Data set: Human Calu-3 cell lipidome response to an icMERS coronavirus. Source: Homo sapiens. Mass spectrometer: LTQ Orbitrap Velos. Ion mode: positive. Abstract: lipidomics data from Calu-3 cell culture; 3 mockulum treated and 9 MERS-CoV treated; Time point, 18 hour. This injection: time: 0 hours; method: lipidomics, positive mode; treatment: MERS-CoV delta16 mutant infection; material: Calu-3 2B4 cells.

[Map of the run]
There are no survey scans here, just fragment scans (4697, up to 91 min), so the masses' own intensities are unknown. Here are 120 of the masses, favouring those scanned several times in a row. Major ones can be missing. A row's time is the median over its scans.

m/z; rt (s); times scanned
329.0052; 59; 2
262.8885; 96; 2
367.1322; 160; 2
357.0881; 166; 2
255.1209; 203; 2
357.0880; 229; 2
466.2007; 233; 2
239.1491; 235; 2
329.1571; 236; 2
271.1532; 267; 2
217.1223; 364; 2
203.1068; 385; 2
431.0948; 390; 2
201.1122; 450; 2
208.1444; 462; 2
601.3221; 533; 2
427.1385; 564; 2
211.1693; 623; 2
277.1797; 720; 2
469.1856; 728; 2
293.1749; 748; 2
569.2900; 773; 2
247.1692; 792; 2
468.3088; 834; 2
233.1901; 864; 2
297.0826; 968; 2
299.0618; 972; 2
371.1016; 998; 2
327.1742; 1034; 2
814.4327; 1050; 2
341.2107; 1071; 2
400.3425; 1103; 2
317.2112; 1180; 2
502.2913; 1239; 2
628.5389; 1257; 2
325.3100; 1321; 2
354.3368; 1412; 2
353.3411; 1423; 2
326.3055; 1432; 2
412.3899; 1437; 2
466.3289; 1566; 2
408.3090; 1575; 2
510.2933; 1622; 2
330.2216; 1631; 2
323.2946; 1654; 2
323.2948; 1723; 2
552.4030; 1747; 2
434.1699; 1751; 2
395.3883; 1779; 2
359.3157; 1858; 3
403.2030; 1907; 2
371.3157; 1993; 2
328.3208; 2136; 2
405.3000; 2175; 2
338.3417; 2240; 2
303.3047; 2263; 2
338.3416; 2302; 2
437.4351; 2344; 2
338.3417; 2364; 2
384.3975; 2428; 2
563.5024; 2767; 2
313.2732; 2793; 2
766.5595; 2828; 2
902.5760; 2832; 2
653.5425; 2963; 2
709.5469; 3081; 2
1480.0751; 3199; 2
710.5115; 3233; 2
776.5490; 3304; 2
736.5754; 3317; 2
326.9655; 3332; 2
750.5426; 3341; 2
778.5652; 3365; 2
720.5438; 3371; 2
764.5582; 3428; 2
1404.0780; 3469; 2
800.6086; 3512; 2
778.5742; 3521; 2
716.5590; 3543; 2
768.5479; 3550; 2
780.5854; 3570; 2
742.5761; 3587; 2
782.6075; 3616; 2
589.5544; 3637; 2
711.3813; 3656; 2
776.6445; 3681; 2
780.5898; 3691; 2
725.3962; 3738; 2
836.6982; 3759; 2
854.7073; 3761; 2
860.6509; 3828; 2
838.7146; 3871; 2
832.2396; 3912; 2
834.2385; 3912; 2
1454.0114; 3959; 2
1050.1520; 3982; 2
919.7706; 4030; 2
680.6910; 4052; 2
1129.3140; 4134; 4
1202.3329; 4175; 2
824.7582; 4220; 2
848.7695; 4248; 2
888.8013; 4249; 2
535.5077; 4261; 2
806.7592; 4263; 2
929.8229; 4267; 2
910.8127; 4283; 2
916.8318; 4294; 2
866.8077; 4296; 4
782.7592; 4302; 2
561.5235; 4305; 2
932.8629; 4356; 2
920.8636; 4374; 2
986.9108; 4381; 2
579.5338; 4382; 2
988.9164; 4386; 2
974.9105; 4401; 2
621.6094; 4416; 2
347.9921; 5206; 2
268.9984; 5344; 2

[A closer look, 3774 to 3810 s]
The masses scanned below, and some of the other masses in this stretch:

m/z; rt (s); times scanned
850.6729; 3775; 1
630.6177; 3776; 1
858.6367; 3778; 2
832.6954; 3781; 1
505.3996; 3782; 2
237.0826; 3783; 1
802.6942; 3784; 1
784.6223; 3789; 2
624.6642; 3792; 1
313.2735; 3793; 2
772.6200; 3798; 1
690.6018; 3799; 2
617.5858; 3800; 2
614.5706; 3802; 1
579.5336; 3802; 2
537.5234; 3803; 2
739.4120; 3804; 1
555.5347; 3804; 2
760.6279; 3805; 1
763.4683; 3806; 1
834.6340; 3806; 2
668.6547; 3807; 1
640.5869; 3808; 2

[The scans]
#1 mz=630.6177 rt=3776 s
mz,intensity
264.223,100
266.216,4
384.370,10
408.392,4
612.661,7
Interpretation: Tentative composition C42H80NO2+. A better scan would help confirm this. Some main peaks are unassigned, so the spectrum may be mixed.

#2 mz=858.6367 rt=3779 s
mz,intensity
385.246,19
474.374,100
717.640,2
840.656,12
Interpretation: Tentatively the lipid PE 46:6 (C51H90NO8P, [M+H-H2O]+).
Peaks: 474.374 = C33H48NO+

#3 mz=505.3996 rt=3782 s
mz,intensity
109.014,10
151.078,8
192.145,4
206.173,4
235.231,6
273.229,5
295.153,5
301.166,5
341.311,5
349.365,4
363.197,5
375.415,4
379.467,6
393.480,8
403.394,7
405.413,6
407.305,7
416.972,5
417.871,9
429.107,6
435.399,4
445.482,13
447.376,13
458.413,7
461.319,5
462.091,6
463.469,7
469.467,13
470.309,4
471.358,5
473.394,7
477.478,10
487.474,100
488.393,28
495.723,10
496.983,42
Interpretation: Tentative composition C30H53N2O4+. A better scan would help confirm this.

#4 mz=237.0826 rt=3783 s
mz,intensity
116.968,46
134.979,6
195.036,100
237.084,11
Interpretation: Reads as inorganic or metal-containing ion.

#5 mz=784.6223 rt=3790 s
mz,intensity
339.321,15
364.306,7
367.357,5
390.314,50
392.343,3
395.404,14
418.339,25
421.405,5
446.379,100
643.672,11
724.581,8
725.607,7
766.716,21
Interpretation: Tentative composition C45H87NO7P+. A better scan would help confirm this.

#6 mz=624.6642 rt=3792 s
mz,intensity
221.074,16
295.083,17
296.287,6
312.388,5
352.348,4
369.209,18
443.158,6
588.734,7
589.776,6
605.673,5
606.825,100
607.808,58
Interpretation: The ion is C41H86NO2+. A better scan would help confirm this.

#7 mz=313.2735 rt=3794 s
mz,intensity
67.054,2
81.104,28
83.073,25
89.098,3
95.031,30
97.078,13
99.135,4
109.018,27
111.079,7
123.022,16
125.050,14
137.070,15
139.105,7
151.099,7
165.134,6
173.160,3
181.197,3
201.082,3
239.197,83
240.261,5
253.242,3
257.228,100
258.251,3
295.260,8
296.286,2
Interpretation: Tentative composition C19H37O3+. A better scan would help confirm this.

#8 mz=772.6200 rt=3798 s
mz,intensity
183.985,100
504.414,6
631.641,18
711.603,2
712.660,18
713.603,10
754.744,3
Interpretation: Tentative composition C44H87NO7P+. A better scan would help confirm this. Some main peaks are unassigned, so the spectrum may be mixed.

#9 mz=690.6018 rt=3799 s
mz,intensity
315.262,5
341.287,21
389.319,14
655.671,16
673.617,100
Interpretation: Reads as inorganic or metal-containing ion. A better scan would help confirm this.

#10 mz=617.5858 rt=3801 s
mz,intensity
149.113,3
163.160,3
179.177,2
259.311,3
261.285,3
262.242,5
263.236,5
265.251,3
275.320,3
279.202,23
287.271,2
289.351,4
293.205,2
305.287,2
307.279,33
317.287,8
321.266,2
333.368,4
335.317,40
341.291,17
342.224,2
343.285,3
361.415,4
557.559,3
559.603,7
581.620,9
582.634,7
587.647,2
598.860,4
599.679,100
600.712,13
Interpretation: Tentative composition C41H77O3+. A better scan would help confirm this. Some main peaks are unassigned, so the spectrum may be mixed.

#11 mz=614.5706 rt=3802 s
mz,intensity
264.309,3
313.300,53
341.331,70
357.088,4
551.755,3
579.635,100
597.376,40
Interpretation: Tentative composition C37H76NO5+. A better scan would help confirm this. Some main peaks are unassigned, so the spectrum may be mixed.

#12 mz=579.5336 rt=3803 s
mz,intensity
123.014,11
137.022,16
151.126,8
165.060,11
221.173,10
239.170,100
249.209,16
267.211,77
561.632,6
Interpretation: The ion is C37H71O4+. A better scan would help confirm this.

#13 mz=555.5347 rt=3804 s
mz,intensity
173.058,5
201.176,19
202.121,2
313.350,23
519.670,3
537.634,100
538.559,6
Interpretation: Tentative composition C35H71O4+. A better scan would help confirm this. Some main peaks are unassigned, so the spectrum may be mixed.

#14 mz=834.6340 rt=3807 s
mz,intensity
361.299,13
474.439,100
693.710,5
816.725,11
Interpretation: Tentative composition C49H89NO7P+. A better scan would help confirm this.

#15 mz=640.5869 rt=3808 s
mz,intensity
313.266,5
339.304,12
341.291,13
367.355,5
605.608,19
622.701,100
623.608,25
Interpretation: Tentative composition C39H78NO5+. Some main peaks are unassigned, so the spectrum may be mixed.

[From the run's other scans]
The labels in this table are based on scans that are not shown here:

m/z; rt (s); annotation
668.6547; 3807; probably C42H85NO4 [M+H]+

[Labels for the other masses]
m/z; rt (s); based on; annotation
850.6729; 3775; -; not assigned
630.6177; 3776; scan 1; tentatively C42H80NO2+ (the spectrum may be mixed)
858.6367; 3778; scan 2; tentatively PE 46:6, C51H90NO8P [M+H-H2O]+
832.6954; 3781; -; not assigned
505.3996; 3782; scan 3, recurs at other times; tentatively C30H53N2O4+ (perhaps background, or a peak's tail)
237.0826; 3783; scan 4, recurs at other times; probably an inorganic or metal-containing ion (perhaps background, or a peak's tail)
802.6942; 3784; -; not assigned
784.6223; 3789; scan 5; tentatively C45H87NO7P+
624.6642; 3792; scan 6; probably C41H86NO2+
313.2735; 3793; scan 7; tentatively C19H37O3+
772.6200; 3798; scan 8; tentatively C44H87NO7P+ (the spectrum may be mixed)
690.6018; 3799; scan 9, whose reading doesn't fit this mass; not assigned
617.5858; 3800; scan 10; tentatively C41H77O3+ (the spectrum may be mixed)
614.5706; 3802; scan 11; tentatively C37H76NO5+ (the spectrum may be mixed)
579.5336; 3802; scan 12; probably C37H71O4+
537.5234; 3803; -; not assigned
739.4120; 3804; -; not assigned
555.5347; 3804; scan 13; tentatively C35H71O4+ (the spectrum may be mixed)
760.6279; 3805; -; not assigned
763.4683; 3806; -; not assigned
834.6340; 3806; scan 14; tentatively C49H89NO7P+
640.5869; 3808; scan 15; tentatively C39H78NO5+ (the spectrum may be mixed)